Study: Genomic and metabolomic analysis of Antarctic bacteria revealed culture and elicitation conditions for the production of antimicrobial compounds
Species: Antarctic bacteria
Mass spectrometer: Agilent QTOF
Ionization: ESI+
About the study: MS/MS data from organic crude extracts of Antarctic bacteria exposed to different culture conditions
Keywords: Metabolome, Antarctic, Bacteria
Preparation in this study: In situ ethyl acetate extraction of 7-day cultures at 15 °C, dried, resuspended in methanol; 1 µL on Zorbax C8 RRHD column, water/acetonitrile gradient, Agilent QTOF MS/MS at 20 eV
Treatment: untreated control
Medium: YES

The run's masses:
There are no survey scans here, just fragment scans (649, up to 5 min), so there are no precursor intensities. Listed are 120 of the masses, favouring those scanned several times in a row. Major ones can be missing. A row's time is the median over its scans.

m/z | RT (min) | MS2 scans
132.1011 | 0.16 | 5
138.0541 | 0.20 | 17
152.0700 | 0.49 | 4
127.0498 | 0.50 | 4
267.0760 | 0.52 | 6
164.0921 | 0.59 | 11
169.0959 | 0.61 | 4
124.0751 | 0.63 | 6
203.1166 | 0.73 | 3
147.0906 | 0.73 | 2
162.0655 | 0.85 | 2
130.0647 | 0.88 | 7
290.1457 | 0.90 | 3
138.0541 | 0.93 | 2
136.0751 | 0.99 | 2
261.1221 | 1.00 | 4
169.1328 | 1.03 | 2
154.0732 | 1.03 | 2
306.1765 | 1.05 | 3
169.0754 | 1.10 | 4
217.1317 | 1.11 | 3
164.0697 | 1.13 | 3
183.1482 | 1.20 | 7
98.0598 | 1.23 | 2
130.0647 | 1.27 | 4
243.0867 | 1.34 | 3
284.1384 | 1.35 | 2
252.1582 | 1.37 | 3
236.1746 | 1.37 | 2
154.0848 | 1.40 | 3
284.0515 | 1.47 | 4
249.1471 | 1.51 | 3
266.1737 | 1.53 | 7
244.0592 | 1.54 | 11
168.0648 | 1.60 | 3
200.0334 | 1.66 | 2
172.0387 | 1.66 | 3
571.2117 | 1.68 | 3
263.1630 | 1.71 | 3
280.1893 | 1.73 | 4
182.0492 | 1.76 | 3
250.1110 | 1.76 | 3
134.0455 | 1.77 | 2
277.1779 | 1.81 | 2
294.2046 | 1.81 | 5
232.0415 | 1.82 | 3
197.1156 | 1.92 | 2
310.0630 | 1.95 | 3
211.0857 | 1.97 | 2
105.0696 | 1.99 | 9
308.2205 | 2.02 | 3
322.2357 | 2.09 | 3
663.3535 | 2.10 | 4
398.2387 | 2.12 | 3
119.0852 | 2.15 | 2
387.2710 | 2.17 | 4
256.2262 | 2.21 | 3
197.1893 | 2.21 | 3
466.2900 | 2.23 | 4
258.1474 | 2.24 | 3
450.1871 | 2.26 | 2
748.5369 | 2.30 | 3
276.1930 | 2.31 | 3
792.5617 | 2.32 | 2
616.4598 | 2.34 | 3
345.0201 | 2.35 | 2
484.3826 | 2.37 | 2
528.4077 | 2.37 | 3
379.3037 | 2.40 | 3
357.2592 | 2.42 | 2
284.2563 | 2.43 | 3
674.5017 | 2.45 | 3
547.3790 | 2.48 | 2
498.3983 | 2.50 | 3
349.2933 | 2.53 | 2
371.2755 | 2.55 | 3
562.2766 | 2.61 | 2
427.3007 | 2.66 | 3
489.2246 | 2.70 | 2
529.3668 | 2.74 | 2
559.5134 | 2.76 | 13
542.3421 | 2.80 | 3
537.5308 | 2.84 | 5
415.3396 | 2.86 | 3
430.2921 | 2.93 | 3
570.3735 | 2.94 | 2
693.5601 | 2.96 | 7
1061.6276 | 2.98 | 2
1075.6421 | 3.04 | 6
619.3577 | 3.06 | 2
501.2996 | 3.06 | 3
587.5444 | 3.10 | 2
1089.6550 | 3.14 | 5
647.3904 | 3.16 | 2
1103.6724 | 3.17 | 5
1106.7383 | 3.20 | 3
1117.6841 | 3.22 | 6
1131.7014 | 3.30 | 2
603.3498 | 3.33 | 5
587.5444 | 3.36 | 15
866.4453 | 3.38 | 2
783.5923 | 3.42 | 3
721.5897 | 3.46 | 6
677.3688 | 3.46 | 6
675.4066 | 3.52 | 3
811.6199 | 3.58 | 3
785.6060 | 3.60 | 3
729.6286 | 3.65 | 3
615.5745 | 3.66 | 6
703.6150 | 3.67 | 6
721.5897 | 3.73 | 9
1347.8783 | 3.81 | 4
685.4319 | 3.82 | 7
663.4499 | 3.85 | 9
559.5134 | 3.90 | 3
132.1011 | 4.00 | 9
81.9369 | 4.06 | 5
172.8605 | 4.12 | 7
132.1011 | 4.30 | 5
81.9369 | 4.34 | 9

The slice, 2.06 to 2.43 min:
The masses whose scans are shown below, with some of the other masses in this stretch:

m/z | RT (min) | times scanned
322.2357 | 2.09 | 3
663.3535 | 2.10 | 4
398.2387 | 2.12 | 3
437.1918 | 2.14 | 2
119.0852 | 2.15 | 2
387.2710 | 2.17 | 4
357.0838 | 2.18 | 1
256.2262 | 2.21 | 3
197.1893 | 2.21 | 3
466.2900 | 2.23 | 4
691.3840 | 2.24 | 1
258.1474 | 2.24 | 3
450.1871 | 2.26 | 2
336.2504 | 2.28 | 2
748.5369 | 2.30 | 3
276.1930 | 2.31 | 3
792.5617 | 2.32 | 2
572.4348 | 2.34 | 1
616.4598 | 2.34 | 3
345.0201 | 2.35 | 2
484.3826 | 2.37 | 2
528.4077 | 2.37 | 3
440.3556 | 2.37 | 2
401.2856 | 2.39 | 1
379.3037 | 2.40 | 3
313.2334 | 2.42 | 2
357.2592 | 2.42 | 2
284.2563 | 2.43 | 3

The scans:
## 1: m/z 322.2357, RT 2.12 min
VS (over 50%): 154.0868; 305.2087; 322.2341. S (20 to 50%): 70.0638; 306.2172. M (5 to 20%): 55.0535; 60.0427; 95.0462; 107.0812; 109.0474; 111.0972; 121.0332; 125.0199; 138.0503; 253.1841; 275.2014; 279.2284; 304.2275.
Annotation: The ion is C19H32NO3+.
Annotated peaks:
322.2341 = precursor
305.2087 = C19H29O3+ loss of NH3
304.2275 = C19H30NO2+ loss of H2O
279.2284 = C18H31O2+ loss of HNCO
275.2014 = C18H27O2+ loss of CH5NO
154.0868 = C8H12NO2+
70.0638 = C4H8N+
60.0427 = C2H6NO+
55.0535 = C4H7+

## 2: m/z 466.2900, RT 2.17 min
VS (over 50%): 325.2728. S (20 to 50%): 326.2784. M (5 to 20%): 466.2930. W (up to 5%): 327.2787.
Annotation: Fragments are those of a lysophosphatidylethanolamine. Mass fits LPE 17:1, C22H44NO7P, as [M+H]+. Double-bond position and branching are not determined.
Annotated peaks:
466.2930 = precursor
325.2728 = C20H37O3+

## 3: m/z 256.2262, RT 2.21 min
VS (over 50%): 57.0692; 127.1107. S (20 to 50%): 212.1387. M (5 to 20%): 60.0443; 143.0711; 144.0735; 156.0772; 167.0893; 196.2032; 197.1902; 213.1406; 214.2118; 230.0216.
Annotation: The ion is C15H30NO2+.
Annotated peaks:
197.1902 = C13H25O+ loss of C2H5NO
127.1107 = C8H15O+
60.0443 = C2H6NO+
57.0692 = C4H9+

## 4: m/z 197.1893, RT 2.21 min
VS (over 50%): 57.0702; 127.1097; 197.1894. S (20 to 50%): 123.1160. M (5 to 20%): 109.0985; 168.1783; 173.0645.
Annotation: The ion is C13H25O+.
Annotated peaks:
197.1894 = precursor
127.1097 = C8H15O+ loss of C5H10
123.1160 = C9H15+ loss of C4H10O
57.0702 = C4H9+
Possible structures for C13H24O [M+H]+ (probability):
7-Tridecen-2-one, CCCCCC=CCCCCC(C)=O: 15%
2,2-dimethylundec-10-en-4-one, C=CCCCCCC(=O)CC(C)(C)C: 4%
3-(2,4,4-trimethylpentan-2-yl)cyclopentan-1-one, CC(C)(C)CC(C)(C)C1CCC(=O)C1: 4%
other: 77%

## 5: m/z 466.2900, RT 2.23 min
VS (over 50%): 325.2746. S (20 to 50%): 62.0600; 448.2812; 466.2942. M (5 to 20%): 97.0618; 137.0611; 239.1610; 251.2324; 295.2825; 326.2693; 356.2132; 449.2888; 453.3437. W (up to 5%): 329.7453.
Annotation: Level 3: LPE 17:1 | C22H44NO7P | [M+H]+. The chain is known only by its carbons and double bonds.
Annotated peaks:
466.2942 = precursor
448.2812 = C22H43NO6P+ loss of H2O
326.2693 = C19H36NO3+
325.2746 = C20H37O3+
239.1610 = C14H23O3+
62.0600 = C2H8NO+

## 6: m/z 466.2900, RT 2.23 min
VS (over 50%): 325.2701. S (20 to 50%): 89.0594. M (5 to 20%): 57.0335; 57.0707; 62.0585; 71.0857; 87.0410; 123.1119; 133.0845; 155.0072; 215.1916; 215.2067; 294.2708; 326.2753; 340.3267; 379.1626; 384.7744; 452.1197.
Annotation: [M+H]+ of LPE 17:1, C22H44NO7P (rule-based lipid annotation).
Annotated peaks:
325.2701 = C20H37O3+
133.0845 = C6H13O3+
89.0594 = C4H9O2+
71.0857 = C5H11+
62.0585 = C2H8NO+
57.0707 = C4H9+
57.0335 = C3H5O+

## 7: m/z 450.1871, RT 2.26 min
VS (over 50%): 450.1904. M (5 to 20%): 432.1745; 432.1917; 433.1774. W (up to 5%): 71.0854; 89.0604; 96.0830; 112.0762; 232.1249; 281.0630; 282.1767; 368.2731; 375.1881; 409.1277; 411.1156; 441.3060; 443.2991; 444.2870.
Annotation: Mass differences fit H2O to 432.1745. Low-mass fragments fit 89.0604 C4H9O2+, 71.0854 C5H11+. Often a marker: 89.0604 (polyethylene glycol unit); isomers are possible. No formula scored well. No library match.

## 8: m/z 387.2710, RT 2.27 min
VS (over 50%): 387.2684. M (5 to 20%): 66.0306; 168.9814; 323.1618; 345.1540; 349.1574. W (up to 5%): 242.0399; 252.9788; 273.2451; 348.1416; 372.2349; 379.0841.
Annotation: The ion is C19H40NaO6+. This ion alone may not settle the call.

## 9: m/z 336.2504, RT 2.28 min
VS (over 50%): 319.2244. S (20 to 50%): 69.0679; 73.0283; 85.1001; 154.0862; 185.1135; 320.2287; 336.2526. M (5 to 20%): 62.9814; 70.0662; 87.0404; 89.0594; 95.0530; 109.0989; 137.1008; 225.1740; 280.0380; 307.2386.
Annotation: Tentative composition C20H34NO3+.
Annotated peaks:
336.2526 = precursor
319.2244 = C20H31O3+ loss of NH3
154.0862 = C8H12NO2+
85.1001 = C6H13+
73.0283 = C3H5O2+
70.0662 = C4H8N+

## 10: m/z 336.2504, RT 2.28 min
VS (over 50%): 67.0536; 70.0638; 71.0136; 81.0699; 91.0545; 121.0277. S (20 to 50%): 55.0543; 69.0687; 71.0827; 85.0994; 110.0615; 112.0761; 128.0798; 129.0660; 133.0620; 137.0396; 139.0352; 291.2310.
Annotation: Tentative composition C20H34NO3+.
Annotated peaks:
291.2310 = C19H31O2+ loss of CH3NO
121.0277 = C7H5O2+
112.0761 = C6H10NO+
91.0545 = C7H7+
85.0994 = C6H13+
81.0699 = C6H9+
71.0136 = C3H3O2+
70.0638 = C4H8N+
69.0687 = C5H9+
67.0536 = C5H7+
55.0543 = C4H7+

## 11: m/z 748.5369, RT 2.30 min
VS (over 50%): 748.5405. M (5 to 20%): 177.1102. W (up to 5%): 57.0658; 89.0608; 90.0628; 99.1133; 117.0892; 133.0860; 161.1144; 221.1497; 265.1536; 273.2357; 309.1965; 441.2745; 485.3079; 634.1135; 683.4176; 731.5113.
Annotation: Tentative composition C36H78NO14+. A better scan would help confirm this.

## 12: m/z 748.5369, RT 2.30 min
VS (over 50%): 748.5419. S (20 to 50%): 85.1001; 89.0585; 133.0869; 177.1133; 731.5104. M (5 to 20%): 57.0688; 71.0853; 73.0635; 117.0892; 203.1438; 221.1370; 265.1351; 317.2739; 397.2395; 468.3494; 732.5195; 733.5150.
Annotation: Likely formula C36H74O14 ([M+NH4]+, ion C36H78NO14+). Class: Organooxygen compounds.
Annotated peaks:
748.5419 = precursor
731.5104 = C36H75O14+ loss of NH3
468.3494 = C23H50NO8+
221.1370 = C10H21O5+
203.1438 = C14H19O+
177.1133 = C8H17O4+
133.0869 = C6H13O3+
117.0892 = C6H13O2+
89.0585 = C4H9O2+
85.1001 = C6H13+
73.0635 = C4H9O+
71.0853 = C5H11+
57.0688 = C4H9+
Possible structures for C36H74O14 [M+NH4]+ (probability):
CCCCCCCCCCOCCOCCOCCOCCOCCOCCOCCOCCOCCOCCOCCOCCOCCO: 46%
other: 54%

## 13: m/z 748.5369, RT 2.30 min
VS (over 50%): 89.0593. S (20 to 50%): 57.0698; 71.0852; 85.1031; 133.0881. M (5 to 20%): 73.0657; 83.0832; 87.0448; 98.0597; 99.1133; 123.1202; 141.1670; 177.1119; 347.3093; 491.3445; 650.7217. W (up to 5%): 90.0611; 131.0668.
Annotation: The ion is C36H78NO14+. Class: Organooxygen compounds.
Annotated peaks:
177.1119 = C8H17O4+
89.0593 = C4H9O2+
87.0448 = C4H7O2+
73.0657 = C4H9O+
71.0852 = C5H11+
57.0698 = C4H9+

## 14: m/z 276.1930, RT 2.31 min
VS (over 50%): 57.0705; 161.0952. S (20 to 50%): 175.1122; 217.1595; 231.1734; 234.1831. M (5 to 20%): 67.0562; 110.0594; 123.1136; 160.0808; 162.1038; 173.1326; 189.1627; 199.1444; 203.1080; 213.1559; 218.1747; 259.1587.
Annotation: The ion is C17H26NO2+. A better scan would help confirm this.
Annotated peaks:
234.1831 = C15H24NO+ loss of C2H2O
231.1734 = C16H23O+ loss of CH3NO
217.1595 = C15H21O+ loss of C2H5NO
203.1080 = C13H15O2+ loss of C4H11N
189.1627 = C14H21+ loss of C3H5NO2
175.1122 = C12H15O+
173.1326 = C13H17+
161.0952 = C11H13O+
110.0594 = C6H8NO+
57.0705 = C4H9+

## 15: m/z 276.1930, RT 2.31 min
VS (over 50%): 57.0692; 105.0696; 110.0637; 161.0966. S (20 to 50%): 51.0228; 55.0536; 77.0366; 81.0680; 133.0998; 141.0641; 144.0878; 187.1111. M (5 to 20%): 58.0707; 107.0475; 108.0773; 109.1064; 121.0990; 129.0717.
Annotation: Tentative composition C17H26NO2+.
Annotated peaks:
187.1111 = C13H15O+ loss of C4H11NO
161.0966 = C11H13O+
133.0998 = C10H13+
107.0475 = C7H7O+
105.0696 = C8H9+
81.0680 = C6H9+
57.0692 = C4H9+
55.0536 = C4H7+
51.0228 = C4H3+

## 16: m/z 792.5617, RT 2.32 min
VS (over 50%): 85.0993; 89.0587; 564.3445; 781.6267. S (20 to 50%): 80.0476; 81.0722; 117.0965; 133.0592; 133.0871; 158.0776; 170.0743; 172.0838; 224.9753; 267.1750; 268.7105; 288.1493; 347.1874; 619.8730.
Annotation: Tentative composition C38H82NO15+. A better scan would help confirm this. Some main peaks are unassigned, so the spectrum may be mixed.

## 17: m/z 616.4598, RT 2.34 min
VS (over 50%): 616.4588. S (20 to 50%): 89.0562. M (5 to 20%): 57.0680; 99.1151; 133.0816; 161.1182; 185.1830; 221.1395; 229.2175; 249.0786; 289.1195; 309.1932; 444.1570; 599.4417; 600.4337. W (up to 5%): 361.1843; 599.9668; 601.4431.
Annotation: Tentative composition C30H66NO11+.

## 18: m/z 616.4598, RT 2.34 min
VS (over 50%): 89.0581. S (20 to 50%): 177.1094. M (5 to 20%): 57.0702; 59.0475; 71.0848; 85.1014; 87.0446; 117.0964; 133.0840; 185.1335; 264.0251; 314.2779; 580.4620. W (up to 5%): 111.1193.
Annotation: Likely formula C30H62O11 ([M+NH4]+, ion C30H66NO11+). Class: Organooxygen compounds.
Annotated peaks:
185.1335 = C14H17+
133.0840 = C6H13O3+
89.0581 = C4H9O2+
87.0446 = C4H7O2+
85.1014 = C6H13+
71.0848 = C5H11+
59.0475 = C3H7O+
57.0702 = C4H9+
Possible structures for C30H62O11 [M+NH4]+ (probability):
CCCCCCCCCCOCCOCCOCCOCCOCCOCCOCCOCCOCCOCCO: 46%
other: 54%

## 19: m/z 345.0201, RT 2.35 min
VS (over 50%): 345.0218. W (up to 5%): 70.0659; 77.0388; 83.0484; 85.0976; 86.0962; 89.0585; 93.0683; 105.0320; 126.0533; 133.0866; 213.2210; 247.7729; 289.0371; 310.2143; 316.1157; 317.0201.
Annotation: Low-mass fragments fit 89.0585 C4H9O2+, 86.0962 C5H12N+, 77.0388 C6H5+, 70.0659 C4H8N+. Often a marker: 89.0585 (polyethylene glycol unit), 86.0962 (leucine or isoleucine immonium), 70.0659 (proline immonium); isomers are possible. No formula scored well. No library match.

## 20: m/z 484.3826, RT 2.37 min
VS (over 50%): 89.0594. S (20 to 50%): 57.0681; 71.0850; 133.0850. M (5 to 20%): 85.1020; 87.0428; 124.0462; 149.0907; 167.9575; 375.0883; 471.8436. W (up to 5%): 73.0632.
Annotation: [M+NH4]+ of C24H50O8; a weak lead is CCCCCCCCCCOCCOCCOCCOCCOCCOCCOCCO or something close to it. Class: Organooxygen compounds.
Annotated peaks:
133.0850 = C6H13O3+
89.0594 = C4H9O2+
87.0428 = C4H7O2+
85.1020 = C6H13+
73.0632 = C4H9O+
71.0850 = C5H11+
57.0681 = C4H9+

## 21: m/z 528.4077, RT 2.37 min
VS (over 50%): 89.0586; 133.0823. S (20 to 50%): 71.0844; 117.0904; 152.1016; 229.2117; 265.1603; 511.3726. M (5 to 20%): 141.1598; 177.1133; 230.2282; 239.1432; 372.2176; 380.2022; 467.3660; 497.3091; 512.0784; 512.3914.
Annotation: Likely formula C26H54O9 ([M+NH4]+, ion C26H58NO9+).

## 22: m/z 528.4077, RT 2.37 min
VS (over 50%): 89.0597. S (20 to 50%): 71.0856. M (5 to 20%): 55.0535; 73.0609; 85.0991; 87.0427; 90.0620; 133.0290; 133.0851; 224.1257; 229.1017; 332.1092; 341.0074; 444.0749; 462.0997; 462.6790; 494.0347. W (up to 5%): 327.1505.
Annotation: [M+NH4]+ of C26H54O9; a weak lead is CCCCCCCCCCOCCOCCOCCOCCOCCOCCOCCOCCO or something close to it.
Annotated peaks:
224.1257 = C12H18NO3+
133.0851 = C6H13O3+
133.0290 = C8H5O2+
89.0597 = C4H9O2+
87.0427 = C4H7O2+
71.0856 = C5H11+
55.0535 = C4H7+

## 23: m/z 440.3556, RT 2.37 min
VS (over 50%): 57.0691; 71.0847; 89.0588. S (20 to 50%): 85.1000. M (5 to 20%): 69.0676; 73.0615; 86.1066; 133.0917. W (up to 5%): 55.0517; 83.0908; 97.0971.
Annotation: [M+NH4]+ of C22H46O7; a weak lead is CCCCCCCCCCOCCOCCOCCOCCOCCOCCO or something close to it.
Annotated peaks:
89.0588 = C4H9O2+
85.1000 = C6H13+
71.0847 = C5H11+
57.0691 = C4H9+

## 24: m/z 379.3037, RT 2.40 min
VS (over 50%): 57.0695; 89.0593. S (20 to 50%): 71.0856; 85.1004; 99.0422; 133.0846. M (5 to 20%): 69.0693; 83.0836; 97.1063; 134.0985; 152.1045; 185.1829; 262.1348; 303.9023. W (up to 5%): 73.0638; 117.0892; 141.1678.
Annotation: [M+H]+ of C20H42O6; a weak lead is 2-[2-[2-[2-(2-decoxyethoxy)ethoxy]ethoxy]ethoxy]ethanol, CCCCCCCCCCOCCOCCOCCOCCOCCO or something close to it.
Annotated peaks:
133.0846 = C6H13O3+
117.0892 = C6H13O2+
99.0422 = C5H7O2+
89.0593 = C4H9O2+
85.1004 = C6H13+
83.0836 = C6H11+
73.0638 = C4H9O+
71.0856 = C5H11+
69.0693 = C5H9+
57.0695 = C4H9+

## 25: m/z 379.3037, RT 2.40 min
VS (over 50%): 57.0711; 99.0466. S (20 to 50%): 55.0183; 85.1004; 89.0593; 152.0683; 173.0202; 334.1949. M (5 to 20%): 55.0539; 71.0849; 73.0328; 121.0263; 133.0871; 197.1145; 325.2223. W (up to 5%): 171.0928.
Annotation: Tentative composition C20H43O6+.
Annotated peaks:
133.0871 = C6H13O3+
89.0593 = C4H9O2+
85.1004 = C6H13+
71.0849 = C5H11+
57.0711 = C4H9+
55.0539 = C4H7+
55.0183 = C3H3O+
Possible structures for C20H42O6 [M+H]+ (probability):
2-[2-[2-[2-(2-decoxyethoxy)ethoxy]ethoxy]ethoxy]ethanol, CCCCCCCCCCOCCOCCOCCOCCOCCO: 44%
other: 56%

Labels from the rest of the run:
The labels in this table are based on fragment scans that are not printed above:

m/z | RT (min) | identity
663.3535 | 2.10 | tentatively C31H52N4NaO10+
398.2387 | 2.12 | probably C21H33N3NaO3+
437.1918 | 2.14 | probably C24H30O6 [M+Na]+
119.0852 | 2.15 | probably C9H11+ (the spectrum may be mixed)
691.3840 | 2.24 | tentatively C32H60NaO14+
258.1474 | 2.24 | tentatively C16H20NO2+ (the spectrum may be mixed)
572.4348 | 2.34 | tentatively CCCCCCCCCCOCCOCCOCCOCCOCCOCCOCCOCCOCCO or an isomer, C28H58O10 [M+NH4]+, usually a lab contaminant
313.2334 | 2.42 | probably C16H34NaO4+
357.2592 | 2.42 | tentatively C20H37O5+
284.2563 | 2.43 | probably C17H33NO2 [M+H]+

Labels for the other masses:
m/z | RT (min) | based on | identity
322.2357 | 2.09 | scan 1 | C19H32NO3+
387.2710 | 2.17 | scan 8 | probably C19H40NaO6+
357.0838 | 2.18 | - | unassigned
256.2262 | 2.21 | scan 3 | C15H30NO2+
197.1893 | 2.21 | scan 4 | C13H25O+
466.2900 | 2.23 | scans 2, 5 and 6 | LPE 17:1, C22H44NO7P [M+H]+
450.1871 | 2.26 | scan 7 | unassigned
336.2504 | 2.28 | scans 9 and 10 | tentatively C20H34NO3+
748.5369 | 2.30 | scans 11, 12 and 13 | probably C36H74O14 [M+NH4]+
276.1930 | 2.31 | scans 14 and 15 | probably C17H26NO2+
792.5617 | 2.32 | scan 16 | tentatively C38H82NO15+ (the spectrum may be mixed)
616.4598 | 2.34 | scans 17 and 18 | probably C30H62O11 [M+NH4]+, in a PEG-type series, so probably a contaminant
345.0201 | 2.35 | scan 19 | unassigned
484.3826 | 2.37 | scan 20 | tentatively CCCCCCCCCCOCCOCCOCCOCCOCCOCCOCCO or an isomer, C24H50O8 [M+NH4]+, usually a lab contaminant
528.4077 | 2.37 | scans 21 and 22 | tentatively CCCCCCCCCCOCCOCCOCCOCCOCCOCCOCCOCCO or an isomer, C26H54O9 [M+NH4]+, usually a lab contaminant
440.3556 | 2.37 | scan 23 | tentatively CCCCCCCCCCOCCOCCOCCOCCOCCOCCO or an isomer, C22H46O7 [M+NH4]+, usually a lab contaminant
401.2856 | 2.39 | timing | probably [M+Na]+ of the molecule that gives 379.3037 (C20H42O6), usually a lab contaminant
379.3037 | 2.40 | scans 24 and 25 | tentatively 2-[2-[2-[2-(2-decoxyethoxy)ethoxy]ethoxy]ethoxy]ethanol or an isomer, C20H42O6 [M+H]+, usually a lab contaminant

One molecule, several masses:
- At 2.40 min, 2 masses probably come from one molecule, tentatively 2-[2-[2-[2-(2-decoxyethoxy)ethoxy]ethoxy]ethoxy]ethanol or an isomer (C20H42O6), usually a lab contaminant: 379.3037 [M+H]+ and 401.2856 [M+Na]+.